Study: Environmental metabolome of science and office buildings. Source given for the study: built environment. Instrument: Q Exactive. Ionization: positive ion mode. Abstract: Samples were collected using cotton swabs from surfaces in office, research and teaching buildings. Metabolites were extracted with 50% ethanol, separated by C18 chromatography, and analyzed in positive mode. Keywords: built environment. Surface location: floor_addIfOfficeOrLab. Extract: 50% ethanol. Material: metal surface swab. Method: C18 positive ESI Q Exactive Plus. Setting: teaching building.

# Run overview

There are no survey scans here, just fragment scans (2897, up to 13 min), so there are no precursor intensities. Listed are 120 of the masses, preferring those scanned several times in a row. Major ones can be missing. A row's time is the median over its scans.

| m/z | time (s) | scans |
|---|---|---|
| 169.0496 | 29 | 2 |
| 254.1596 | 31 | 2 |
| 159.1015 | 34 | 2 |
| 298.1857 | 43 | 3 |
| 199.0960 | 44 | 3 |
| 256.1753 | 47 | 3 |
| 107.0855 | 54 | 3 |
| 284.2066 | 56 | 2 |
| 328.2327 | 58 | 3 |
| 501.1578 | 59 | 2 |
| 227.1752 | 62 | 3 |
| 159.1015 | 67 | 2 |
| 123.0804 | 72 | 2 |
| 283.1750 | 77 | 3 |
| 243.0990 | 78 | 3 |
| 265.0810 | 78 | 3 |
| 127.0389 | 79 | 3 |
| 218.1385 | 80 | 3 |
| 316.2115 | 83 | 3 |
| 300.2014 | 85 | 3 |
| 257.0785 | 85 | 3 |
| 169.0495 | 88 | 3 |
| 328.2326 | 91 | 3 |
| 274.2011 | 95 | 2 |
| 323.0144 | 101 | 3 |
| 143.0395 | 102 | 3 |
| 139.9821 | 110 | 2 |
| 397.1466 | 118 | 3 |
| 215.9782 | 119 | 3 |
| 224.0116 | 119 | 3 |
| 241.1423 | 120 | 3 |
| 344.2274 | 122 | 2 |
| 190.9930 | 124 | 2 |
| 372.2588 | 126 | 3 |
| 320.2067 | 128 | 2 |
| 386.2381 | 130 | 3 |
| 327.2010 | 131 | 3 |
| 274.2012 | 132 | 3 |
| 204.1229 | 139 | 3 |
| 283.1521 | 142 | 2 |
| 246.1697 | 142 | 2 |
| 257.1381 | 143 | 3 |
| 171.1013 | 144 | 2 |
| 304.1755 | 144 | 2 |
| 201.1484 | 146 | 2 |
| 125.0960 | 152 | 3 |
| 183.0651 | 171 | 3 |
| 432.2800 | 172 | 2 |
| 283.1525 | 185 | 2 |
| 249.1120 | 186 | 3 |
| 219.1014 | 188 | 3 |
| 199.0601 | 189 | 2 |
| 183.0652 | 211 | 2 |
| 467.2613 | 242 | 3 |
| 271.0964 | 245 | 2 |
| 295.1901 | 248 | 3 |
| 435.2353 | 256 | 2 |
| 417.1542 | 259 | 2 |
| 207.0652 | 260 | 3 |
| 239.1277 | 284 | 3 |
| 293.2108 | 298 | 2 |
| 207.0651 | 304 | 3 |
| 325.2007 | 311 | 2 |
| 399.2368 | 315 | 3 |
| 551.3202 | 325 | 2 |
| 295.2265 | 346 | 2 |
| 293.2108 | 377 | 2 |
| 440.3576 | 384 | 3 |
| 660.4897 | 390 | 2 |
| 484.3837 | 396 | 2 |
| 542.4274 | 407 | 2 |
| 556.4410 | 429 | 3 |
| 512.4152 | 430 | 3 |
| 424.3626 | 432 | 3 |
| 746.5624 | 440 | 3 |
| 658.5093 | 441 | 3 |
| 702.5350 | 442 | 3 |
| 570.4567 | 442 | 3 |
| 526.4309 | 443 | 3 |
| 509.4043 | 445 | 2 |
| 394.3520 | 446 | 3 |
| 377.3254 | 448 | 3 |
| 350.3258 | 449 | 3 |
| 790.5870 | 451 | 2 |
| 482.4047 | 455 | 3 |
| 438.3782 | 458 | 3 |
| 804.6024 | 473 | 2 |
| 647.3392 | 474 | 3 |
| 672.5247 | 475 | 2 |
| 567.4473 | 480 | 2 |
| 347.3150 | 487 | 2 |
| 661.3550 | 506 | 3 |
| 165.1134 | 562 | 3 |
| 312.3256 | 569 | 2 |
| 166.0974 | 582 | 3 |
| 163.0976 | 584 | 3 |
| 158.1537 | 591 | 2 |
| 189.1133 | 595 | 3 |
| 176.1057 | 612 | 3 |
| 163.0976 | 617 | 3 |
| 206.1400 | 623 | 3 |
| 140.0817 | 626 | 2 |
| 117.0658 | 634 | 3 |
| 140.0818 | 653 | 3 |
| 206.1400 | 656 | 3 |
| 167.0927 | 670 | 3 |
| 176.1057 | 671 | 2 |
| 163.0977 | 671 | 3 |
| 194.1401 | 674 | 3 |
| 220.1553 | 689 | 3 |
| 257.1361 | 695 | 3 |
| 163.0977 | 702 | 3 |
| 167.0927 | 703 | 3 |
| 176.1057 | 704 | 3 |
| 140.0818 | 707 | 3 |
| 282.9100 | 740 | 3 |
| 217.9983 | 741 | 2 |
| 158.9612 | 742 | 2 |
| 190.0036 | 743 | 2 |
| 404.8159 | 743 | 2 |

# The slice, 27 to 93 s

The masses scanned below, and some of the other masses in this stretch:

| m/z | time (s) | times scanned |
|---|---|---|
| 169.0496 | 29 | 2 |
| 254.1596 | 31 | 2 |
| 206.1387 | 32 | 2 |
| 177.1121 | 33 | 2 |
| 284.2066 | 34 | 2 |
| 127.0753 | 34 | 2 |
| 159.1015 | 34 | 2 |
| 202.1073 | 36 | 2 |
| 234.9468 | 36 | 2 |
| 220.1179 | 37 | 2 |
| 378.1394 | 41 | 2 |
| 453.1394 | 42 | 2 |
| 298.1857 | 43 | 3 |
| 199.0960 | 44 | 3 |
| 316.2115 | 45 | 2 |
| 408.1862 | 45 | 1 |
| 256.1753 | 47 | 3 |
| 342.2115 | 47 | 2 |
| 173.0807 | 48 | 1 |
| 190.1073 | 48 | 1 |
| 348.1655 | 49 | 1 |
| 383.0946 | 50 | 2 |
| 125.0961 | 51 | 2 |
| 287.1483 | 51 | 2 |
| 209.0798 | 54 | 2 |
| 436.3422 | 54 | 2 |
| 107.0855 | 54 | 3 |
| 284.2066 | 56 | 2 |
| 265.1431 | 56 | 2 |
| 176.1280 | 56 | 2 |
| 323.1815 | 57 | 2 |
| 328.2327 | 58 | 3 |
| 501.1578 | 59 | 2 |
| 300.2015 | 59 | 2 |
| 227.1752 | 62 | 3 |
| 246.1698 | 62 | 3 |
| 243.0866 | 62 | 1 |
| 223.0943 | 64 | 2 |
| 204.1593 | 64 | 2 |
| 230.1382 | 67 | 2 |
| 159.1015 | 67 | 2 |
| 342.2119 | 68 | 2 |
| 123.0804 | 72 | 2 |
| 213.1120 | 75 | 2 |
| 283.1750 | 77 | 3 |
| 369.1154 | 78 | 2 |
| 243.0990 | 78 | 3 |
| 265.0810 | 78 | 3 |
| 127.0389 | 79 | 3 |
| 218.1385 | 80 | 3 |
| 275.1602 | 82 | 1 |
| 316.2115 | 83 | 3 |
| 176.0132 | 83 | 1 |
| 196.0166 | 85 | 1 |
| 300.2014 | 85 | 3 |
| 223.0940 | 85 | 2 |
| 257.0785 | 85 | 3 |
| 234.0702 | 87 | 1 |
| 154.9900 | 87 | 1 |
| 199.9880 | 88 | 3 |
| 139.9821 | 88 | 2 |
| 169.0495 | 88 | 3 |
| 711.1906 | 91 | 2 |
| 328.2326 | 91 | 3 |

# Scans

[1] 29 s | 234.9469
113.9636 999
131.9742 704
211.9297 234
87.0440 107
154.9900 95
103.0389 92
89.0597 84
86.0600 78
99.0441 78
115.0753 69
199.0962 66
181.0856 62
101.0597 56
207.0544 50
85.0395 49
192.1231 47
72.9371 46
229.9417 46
Probably not a sample metabolite as such: iron adduct ion, FeC4H7N2O4S+.

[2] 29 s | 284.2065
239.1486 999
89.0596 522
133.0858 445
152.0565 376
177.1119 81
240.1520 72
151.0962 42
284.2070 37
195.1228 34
Tentative composition C12H30NO6+.
Annotated peaks: 89.0596 C4H9O2+; 133.0858 C6H13O3+; 151.0962 C6H15O4+ (C6H15NO2 lost); 239.1486 C10H23O6+ (C2H7N lost); 284.2070 C12H30NO6+ precursor
Ranked candidates for C12H26O6 [M+NH4]+: 0.26 3,6,9,12,15-Pentaoxaheptadecan-1-ol, CCOCCOCCOCCOCCOCCO; 0.74 none of these

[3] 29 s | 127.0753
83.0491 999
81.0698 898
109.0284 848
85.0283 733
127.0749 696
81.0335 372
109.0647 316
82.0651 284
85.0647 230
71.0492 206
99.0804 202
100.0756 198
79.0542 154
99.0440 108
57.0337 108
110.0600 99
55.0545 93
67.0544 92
Likely formula C7H10O2 ([M+H]+, ion C7H11O2+).
Annotated peaks: 55.0545 C4H7+ (C3H4O2 lost); 57.0337 C3H5O+ (C4H6O lost); 67.0544 C5H7+ (C2H4O2 lost); 71.0492 C4H7O+ (C3H4O lost); 79.0542 C6H7+ (CH4O2 lost); 81.0335 C5H5O+ (C2H6O lost); 81.0698 C6H9+ (CH2O2 lost); 83.0491 C5H7O+ (C2H4O lost); 85.0283 C4H5O2+ (C3H6 lost); 85.0647 C5H9O+ (C2H2O lost); 99.0440 C5H7O2+ (C2H4 lost); 99.0804 C6H11O+ (CO lost); 109.0647 C7H9O+ (H2O lost); 127.0749 C7H11O2+ precursor
Ranked candidates for C7H10O2 [M+H]+: 0.08 2-oxohept-3-enal, CCCC=CC(=O)C=O; 0.06 5-propylfuran-3-one, CCCC1=CC(=O)CO1; 0.04 2-propylbut-2-enedial, CCCC(C=O)=CC=O; 0.04 4-oxohept-2-enal, CCCC(=O)C=CC=O; 0.78 none of these

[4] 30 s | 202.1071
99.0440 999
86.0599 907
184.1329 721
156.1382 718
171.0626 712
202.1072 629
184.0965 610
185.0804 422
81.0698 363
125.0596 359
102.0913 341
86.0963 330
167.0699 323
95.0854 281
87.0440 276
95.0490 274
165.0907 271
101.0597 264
[M+H]+ of C9H15NO4, probably 4-(4-oxopentanoylamino)butanoic acid, CC(=O)CCC(=O)NCCCC(=O)O.
Annotated peaks: 81.0698 C6H9+ (C3H7NO4 lost); 86.0599 C4H8NO+ (C5H8O3 lost); 86.0963 C5H12N+ (C4H4O4 lost); 87.0440 C4H7O2+ (*CCCC(=O)O); 95.0490 C6H7O+ (C3H9NO3 lost); 95.0854 C7H11+ (C2H5NO4 lost); 99.0440 C5H7O2+ (*C(=O)CCC(C)=O); 101.0597 C5H9O2+ (*C(=O)CCC(C)=O); 102.0913 C5H12NO+ (C4H4O3 lost); 125.0596 C7H9O2+ (C2H7NO2 lost); 167.0699 C9H11O3+ (H2O + NH3 lost); 184.0965 C9H14NO3+ (H2O lost); 185.0804 C9H13O4+ (NH3 lost); 202.1072 C9H16NO4+ precursor
Ranked candidates for C9H15NO4 [M+H]+: 0.72 4-(4-oxopentanoylamino)butanoic acid, CC(=O)CCC(=O)NCCCC(=O)O; 0.28 none of these

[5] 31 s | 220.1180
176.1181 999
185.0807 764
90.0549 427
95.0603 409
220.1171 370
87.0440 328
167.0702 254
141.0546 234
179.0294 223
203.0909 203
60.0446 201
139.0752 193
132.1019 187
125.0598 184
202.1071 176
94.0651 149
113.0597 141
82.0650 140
Ion formula C9H18NO5+; adduct and structure open. A better scan would help confirm this.
Annotated peaks: 87.0440 C4H7O2+ (C5H11NO3 lost); 113.0597 C6H9O2+ (C3H9NO3 lost); 125.0598 C7H9O2+; 139.0752 C8H11O2+; 141.0546 C7H9O3+; 167.0702 C9H11O3+ (2 H2O + NH3 lost); 185.0807 C9H13O4+ (H2O + NH3 lost); 202.1071 C9H16NO4+ (H2O lost); 203.0909 C9H15O5+ (NH3 lost); 220.1171 C9H18NO5+ precursor

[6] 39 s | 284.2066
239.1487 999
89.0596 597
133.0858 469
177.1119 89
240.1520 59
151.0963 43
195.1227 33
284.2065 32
[M+NH4]+ of C12H26O6; best candidate, uncertain: 3,6,9,12,15-Pentaoxaheptadecan-1-ol, CCOCCOCCOCCOCCOCCO. Class: Organooxygen compounds.
Annotated peaks: 89.0596 C4H9O2+; 133.0858 C6H13O3+; 151.0963 C6H15O4+ (C6H15NO2 lost); 239.1487 C10H23O6+ (C2H7N lost); 284.2065 C12H30NO6+ precursor
Ranked candidates for C12H26O6 [M+NH4]+: 0.55 3,6,9,12,15-Pentaoxaheptadecan-1-ol, CCOCCOCCOCCOCCOCCO; 0.45 none of these

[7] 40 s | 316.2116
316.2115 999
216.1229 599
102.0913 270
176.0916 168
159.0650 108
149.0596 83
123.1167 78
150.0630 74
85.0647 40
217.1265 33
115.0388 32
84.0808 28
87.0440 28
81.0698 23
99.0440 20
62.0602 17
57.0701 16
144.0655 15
[M+H]+ of C16H29NO5; best candidate, uncertain: COC(=O)CCC(=O)OCCN1C(C)(C)CC(O)CC1(C)C.
Annotated peaks: 84.0808 C5H10N+; 85.0647 C5H9O+; 87.0440 C4H7O2+; 102.0913 C5H12NO+; 115.0388 C5H7O3+; 123.1167 C9H15+ (C7H15NO5 lost); 149.0596 C9H9O2+; 159.0650 C7H11O4+ (C9H19NO lost); 176.0916 C7H14NO4+ (C9H16O lost); 216.1229 C10H18NO4+ (C6H12O lost); 316.2115 C16H30NO5+ precursor
Ranked candidates for C16H29NO5 [M+H]+: 0.63 COC(=O)CCC(=O)OCCN1C(C)(C)CC(O)CC1(C)C; 0.06 C=C(CC(=O)OC)OOCCN1C(C)(C)CC(O)CC1(C)C; 0.03 COC(=O)CCC(=O)OCCN1C(C)(C)CCC(O)C1(C)C; 0.28 none of these

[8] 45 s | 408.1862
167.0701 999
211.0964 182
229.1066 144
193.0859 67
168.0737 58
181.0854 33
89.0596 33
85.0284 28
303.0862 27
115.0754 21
[M+NH4]+ of C17H26O10; a weak lead is COc1cc(CC(O)CO)cc(OC)c1OC1OC(CO)C(O)C(O)C1O or something close to it.
Annotated peaks: 167.0701 C9H11O3+; 193.0859 C11H13O3+; 211.0964 C11H15O4+ (C6H15NO6 lost); 229.1066 C11H17O5+ (C6H13NO5 lost)

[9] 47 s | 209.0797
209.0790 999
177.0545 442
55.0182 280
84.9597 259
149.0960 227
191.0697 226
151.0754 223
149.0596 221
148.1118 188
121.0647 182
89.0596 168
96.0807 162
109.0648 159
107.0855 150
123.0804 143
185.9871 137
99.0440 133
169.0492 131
Losses from the precursor: H2O to 191.0697, CH4O to 177.0545, C2H4O2 to 149.0596, C3H2O3 to 123.0804. Low-mass fragments fit 151.0754 C9H11O2+, 149.0960 C10H13O+, 123.0804 C8H11O+, 121.0647 C8H9O+, 109.0648 C7H9O+, 107.0855 C8H11+, 99.0440 C5H7O2+, 89.0596 C4H9O2+, 55.0182 C3H3O+. No confident formula. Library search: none.

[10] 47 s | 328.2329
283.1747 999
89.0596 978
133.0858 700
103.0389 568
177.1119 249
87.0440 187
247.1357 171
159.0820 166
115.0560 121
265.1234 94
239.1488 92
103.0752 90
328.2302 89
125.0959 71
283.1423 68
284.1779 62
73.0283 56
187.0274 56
[M+NH4]+ of C14H30O7; best candidate, uncertain: CCOCCOCCOCCOCCOCCOCCO. Class: Organooxygen compounds.
Annotated peaks: 73.0283 C3H5O2+; 87.0440 C4H7O2+; 89.0596 C4H9O2+; 103.0389 C4H7O3+; 103.0752 C5H11O2+; 125.0959 C8H13O+; 133.0858 C6H13O3+; 177.1119 C8H17O4+; 239.1488 C10H23O6+ (C4H11NO lost); 283.1747 C12H27O7+ (C2H7N lost); 328.2302 C14H34NO7+ precursor
Ranked candidates for C14H30O7 [M+NH4]+: 0.57 CCOCCOCCOCCOCCOCCOCCO; 0.43 none of these

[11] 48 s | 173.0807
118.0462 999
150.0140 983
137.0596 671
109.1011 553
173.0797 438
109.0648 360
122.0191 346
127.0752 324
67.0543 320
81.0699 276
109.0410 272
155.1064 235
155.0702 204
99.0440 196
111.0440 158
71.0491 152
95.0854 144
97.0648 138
Ion formula C8H13O4+; adduct and structure open.

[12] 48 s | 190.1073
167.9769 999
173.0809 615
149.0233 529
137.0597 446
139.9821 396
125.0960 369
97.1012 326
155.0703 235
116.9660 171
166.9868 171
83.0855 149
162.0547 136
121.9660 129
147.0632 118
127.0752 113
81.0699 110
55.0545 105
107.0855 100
Likely formula C8H12O4 ([M+NH4]+, ion C8H16NO4+).

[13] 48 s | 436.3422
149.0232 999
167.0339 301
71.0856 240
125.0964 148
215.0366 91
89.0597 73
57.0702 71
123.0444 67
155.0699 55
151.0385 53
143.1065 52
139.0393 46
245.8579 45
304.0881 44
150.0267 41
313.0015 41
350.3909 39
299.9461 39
Likely formula C26H42O4 ([M+NH4]+, ion C26H46NO4+). Class: Benzene and substituted derivatives.
Annotated peaks: 57.0702 C4H9+; 71.0856 C5H11+; 123.0444 C7H7O2+; 125.0964 C8H13O+; 139.0393 C7H7O3+; 143.1065 C8H15O2+; 149.0232 C8H5O3+; 151.0385 C8H7O3+; 155.0699 C8H11O3+; 167.0339 C8H7O4+
Ranked candidates for C26H42O4 [M+NH4]+: 0.11 Dinonyl phthalate, CCCCCCCCCOC(=O)c1ccccc1C(=O)OCCCCCCCCC; 0.05 Octyl decyl phthalate, CCCCCCCCCCOC(=O)c1ccccc1C(=O)OCCCCCCCC; 0.04 1-O-heptyl 2-O-undecyl benzene-1,2-dicarboxylate, CCCCCCCCCCCOC(=O)c1ccccc1C(=O)OCCCCCCC; 0.03 bis(2-ethylheptyl) benzene-1,2-dicarboxylate, CCCCCC(CC)COC(=O)c1ccccc1C(=O)OCC(CC)CCCCC; 0.77 none of these

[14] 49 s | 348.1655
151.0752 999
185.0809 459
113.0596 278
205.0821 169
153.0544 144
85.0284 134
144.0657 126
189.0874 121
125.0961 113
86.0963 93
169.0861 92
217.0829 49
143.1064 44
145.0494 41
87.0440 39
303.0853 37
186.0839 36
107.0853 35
[M+NH4]+ of C15H22O8; a weak lead is COc1cc(CCO)ccc1OC1OC(CO)C(O)C(O)C1O or something close to it.
Annotated peaks: 85.0284 C4H5O2+; 113.0596 C6H9O2+; 125.0961 C8H13O+; 143.1064 C8H15O2+; 145.0494 C6H9O4+; 151.0752 C9H11O2+ (C6H15NO6 lost); 153.0544 C8H9O3+ (C7H17NO5 lost); 169.0861 C9H13O3+ (C6H13NO5 lost); 185.0809 C9H13O4+ (C6H13NO4 lost)

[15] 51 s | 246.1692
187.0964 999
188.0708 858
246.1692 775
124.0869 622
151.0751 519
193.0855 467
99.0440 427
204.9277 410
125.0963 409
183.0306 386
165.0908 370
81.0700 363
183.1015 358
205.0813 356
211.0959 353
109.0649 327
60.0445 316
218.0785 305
Tentative composition C12H24NO4+. A better scan would help confirm this.
Annotated peaks: 60.0445 C2H6NO+ (C10H18O3 lost); 81.0700 C6H9+ (C6H15NO4 lost); 99.0440 C5H7O2+ (C7H17NO2 lost); 109.0649 C7H9O+; 125.0963 C8H13O+ (C4H11NO3 lost); 151.0751 C9H11O2+; 165.0908 C10H13O2+; 183.1015 C10H15O3+; 187.0964 C9H15O4+ (C3H9N lost); 246.1692 C12H24NO4+ precursor

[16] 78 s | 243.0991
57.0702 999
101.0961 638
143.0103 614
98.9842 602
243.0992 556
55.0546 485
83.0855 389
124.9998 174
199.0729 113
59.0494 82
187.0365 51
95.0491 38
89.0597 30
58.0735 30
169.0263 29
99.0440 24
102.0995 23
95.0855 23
[M+H]+ of C8H19O6P, probably 2-butoxyethyl 2-hydroxyethyl hydrogen phosphate, CCCCOCCOP(=O)(O)OCCO. Class: Organic phosphoric acids and derivatives.
Annotated peaks: 55.0546 C4H7+; 57.0702 C4H9+ (*CCCC); 59.0494 C3H7O+ (C5H13O5P lost); 83.0855 C6H11+; 98.9842 H4O4P+ (C8H16O2 lost); 101.0961 C6H13O+ (*CCOCCCC); 124.9998 C2H6O4P+ (C6H14O2 lost); 143.0103 C2H8O5P+ (C6H12O lost); 187.0365 C4H12O6P+ (*OCCOP(=O)(O)OCCO); 199.0729 C6H16O5P+ (C2H4O lost); 243.0992 C8H20O6P+ precursor
Ranked candidates for C8H19O6P [M+H]+: 0.71 2-butoxyethyl 2-hydroxyethyl hydrogen phosphate, CCCCOCCOP(=O)(O)OCCO; 0.05 2-(2-butoxyethoxy)ethyl dihydrogen phosphate, CCCCOCCOCCOP(=O)(O)O; 0.24 none of these

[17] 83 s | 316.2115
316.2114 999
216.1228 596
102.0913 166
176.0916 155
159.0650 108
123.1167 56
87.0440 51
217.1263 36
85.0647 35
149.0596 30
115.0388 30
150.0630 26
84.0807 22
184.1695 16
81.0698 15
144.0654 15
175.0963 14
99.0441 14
[M+H]+ of C16H29NO5; best candidate, uncertain: COC(=O)CCC(=O)OCCN1C(C)(C)CC(O)CC1(C)C.
Annotated peaks: 85.0647 C5H9O+; 87.0440 C4H7O2+; 102.0913 C5H12NO+; 115.0388 C5H7O3+; 123.1167 C9H15+ (C7H15NO5 lost); 149.0596 C9H9O2+; 159.0650 C7H11O4+ (C9H19NO lost); 176.0916 C7H14NO4+ (C9H16O lost); 216.1228 C10H18NO4+ (C6H12O lost); 316.2114 C16H30NO5+ precursor
Ranked candidates for C16H29NO5 [M+H]+: 0.64 COC(=O)CCC(=O)OCCN1C(C)(C)CC(O)CC1(C)C; 0.06 C=C(CC(=O)OC)OOCCN1C(C)(C)CC(O)CC1(C)C; 0.03 COC(=O)CCC(=O)OCCN1C(C)(C)CCC(O)C1(C)C; 0.27 none of these

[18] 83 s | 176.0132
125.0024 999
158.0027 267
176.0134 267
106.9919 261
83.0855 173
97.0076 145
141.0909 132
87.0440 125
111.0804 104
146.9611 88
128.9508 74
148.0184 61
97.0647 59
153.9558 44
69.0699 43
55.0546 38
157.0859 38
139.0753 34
Losses from the precursor: H2O to 158.0027. No confident formula. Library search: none.

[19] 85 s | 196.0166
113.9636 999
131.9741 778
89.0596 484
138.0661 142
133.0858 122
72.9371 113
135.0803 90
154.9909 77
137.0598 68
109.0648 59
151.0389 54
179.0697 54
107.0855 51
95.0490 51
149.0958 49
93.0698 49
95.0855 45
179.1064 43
Probably not a sample metabolite as such: iron adduct ion, FeC6H10N3O+.

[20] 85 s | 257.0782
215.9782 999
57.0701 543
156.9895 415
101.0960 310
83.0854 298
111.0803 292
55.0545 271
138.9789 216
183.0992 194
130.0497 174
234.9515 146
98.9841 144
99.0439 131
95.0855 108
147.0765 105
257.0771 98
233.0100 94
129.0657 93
Low-mass fragments fit 147.0765 C5H11N2O3+, 130.0497 C5H8NO3+, 129.0657 C5H9N2O2+, 111.0803 C7H11O+, 101.0960 C6H13O+, 99.0439 C5H7O2+, 95.0855 C7H11+, 83.0854 C6H11+, 57.0701 C4H9+, 55.0545 C4H7+. No confident formula. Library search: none.

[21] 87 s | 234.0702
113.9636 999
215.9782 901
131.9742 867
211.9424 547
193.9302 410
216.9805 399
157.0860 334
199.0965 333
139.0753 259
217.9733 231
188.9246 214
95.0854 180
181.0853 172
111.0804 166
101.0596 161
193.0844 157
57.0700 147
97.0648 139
No confident formula. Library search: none.

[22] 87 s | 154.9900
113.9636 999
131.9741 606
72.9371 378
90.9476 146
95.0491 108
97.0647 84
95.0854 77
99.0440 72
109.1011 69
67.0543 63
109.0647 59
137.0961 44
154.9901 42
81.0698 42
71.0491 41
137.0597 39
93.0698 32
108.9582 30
Reads as inorganic or metal-containing ion.

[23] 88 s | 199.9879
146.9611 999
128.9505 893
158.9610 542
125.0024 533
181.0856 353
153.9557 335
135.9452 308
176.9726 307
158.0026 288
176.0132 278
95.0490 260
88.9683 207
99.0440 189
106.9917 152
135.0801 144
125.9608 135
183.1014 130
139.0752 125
Probably not a sample metabolite as such: iron adduct ion, FeC5H8N2O3+.

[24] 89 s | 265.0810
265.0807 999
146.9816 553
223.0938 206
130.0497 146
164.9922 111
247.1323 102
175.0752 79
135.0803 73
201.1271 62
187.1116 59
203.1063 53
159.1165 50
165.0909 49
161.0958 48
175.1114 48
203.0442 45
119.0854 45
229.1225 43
Appears at about the same time as scan 16, and the two masses fit one molecule, C8H19O6P, as [M+H]+ there and [M+Na]+ here. [M+Na]+ of C8H19O6P; a weak lead is 2-butoxyethyl 2-hydroxyethyl hydrogen phosphate, CCCCOCCOP(=O)(O)OCCO or something close to it.

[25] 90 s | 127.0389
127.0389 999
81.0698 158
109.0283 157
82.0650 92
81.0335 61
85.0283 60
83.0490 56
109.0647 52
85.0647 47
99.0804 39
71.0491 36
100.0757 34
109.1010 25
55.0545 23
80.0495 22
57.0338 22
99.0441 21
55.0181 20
Ion formula C6H7O3+; adduct and structure open.

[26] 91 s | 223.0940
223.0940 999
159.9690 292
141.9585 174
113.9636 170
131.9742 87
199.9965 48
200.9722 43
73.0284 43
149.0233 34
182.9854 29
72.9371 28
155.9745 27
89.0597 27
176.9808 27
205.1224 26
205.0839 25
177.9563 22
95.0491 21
Ion formula C10H16NaO4+; adduct and structure open. This ion alone may not settle the call.

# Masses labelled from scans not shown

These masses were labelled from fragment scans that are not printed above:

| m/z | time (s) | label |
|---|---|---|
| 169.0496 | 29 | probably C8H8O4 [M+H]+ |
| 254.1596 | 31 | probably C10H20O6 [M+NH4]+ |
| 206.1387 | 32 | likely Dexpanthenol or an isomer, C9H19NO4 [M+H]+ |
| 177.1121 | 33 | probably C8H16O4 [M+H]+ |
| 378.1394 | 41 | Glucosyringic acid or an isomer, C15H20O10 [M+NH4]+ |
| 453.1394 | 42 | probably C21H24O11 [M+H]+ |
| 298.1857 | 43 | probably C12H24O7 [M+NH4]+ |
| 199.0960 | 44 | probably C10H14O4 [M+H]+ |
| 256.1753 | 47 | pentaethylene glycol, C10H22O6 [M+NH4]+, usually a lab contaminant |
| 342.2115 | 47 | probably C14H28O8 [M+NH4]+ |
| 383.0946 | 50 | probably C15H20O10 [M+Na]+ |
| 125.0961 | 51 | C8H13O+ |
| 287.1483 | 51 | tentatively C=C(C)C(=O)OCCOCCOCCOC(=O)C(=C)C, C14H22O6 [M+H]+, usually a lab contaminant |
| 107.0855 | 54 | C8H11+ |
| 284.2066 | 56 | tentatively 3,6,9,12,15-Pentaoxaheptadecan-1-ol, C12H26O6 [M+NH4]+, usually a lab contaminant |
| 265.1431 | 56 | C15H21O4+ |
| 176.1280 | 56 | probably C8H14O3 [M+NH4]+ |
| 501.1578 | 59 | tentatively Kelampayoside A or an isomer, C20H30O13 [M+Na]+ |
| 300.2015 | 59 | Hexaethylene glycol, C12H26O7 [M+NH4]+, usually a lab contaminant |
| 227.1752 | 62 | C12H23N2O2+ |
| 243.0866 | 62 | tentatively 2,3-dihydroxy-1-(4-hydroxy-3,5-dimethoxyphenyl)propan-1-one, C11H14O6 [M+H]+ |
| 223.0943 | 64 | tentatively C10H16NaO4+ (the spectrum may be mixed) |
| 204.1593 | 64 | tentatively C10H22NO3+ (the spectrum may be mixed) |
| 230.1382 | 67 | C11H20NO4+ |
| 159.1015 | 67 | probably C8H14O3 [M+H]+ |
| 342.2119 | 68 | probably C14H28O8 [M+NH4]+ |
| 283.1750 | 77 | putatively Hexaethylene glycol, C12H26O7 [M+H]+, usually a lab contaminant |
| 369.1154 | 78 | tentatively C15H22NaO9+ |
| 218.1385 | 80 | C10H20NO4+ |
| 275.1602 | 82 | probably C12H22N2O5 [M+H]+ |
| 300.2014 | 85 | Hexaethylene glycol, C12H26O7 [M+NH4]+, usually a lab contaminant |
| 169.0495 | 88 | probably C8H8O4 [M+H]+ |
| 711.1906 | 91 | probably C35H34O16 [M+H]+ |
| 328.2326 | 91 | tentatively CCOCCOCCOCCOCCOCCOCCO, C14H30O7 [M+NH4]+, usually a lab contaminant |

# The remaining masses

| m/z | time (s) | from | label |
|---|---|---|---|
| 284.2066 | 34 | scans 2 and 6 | tentatively 3,6,9,12,15-Pentaoxaheptadecan-1-ol, C12H26O6 [M+NH4]+, usually a lab contaminant |
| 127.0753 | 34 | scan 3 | probably C7H10O2 [M+H]+ |
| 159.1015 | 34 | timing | probably [M+H-H2O]+ of the molecule that gives 177.1121 (C8H16O4) |
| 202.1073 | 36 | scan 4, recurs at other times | likely 4-(4-oxopentanoylamino)butanoic acid, C9H15NO4 [M+H]+ (perhaps background, or a peak's tail) |
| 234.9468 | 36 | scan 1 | probably an iron adduct ion |
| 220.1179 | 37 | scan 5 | probably C9H18NO5+ |
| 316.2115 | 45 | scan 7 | tentatively COC(=O)CCC(=O)OCCN1C(C)(C)CC(O)CC1(C)C, C16H29NO5 [M+H]+, usually a lab contaminant |
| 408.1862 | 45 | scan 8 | tentatively COc1cc(CC(O)CO)cc(OC)c1OC1OC(CO)C(O)C(O)C1O or an isomer, C17H26O10 [M+NH4]+ |
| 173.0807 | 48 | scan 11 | probably C8H13O4+ |
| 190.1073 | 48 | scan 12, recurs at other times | probably C8H12O4 [M+NH4]+ (perhaps background, or a peak's tail) |
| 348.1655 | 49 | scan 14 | tentatively COc1cc(CCO)ccc1OC1OC(CO)C(O)C(O)C1O or an isomer, C15H22O8 [M+NH4]+ |
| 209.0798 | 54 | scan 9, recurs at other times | not assigned (perhaps background, or a peak's tail) |
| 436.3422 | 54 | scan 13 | probably C26H42O4 [M+NH4]+ |
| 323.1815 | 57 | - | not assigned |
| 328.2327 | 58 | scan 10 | tentatively CCOCCOCCOCCOCCOCCOCCO, C14H30O7 [M+NH4]+, usually a lab contaminant |
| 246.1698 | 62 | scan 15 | tentatively C12H24NO4+ |
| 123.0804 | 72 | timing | probably [M+H-2H2O]+ of the molecule that gives 159.1015 (C8H14O3) |
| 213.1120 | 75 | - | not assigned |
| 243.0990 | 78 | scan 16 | likely 2-butoxyethyl 2-hydroxyethyl hydrogen phosphate, C8H19O6P [M+H]+, usually a lab contaminant |
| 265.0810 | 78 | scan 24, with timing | probably [M+Na]+ of the molecule that gives 243.0990 (C8H19O6P), usually a lab contaminant |
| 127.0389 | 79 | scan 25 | probably C6H7O3+ |
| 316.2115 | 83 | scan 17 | tentatively COC(=O)CCC(=O)OCCN1C(C)(C)CC(O)CC1(C)C, C16H29NO5 [M+H]+, usually a lab contaminant |
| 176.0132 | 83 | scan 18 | not assigned |
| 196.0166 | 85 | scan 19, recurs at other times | probably an iron adduct ion (perhaps background, or a peak's tail) |
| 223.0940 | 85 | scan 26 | probably C10H16NaO4+ |
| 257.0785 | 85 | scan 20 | not assigned |
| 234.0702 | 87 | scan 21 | not assigned |
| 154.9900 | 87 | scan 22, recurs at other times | probably an inorganic or metal-containing ion (perhaps background, or a peak's tail) |
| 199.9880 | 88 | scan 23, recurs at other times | probably an iron adduct ion (perhaps background, or a peak's tail) |
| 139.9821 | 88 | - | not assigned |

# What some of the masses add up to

- At 33 s, 2 masses probably come from one molecule, C8H16O4: 177.1121 [M+H]+ and 159.1015 [M+H-H2O]+.
- At 67 s, 2 masses probably come from one molecule, C8H14O3: 159.1015 [M+H]+ and 123.0804 [M+H-2H2O]+.
- At 78 s, 2 masses probably come from one molecule, likely 2-butoxyethyl 2-hydroxyethyl hydrogen phosphate (C8H19O6P), usually a lab contaminant: 243.0990 [M+H]+ and 265.0810 [M+Na]+.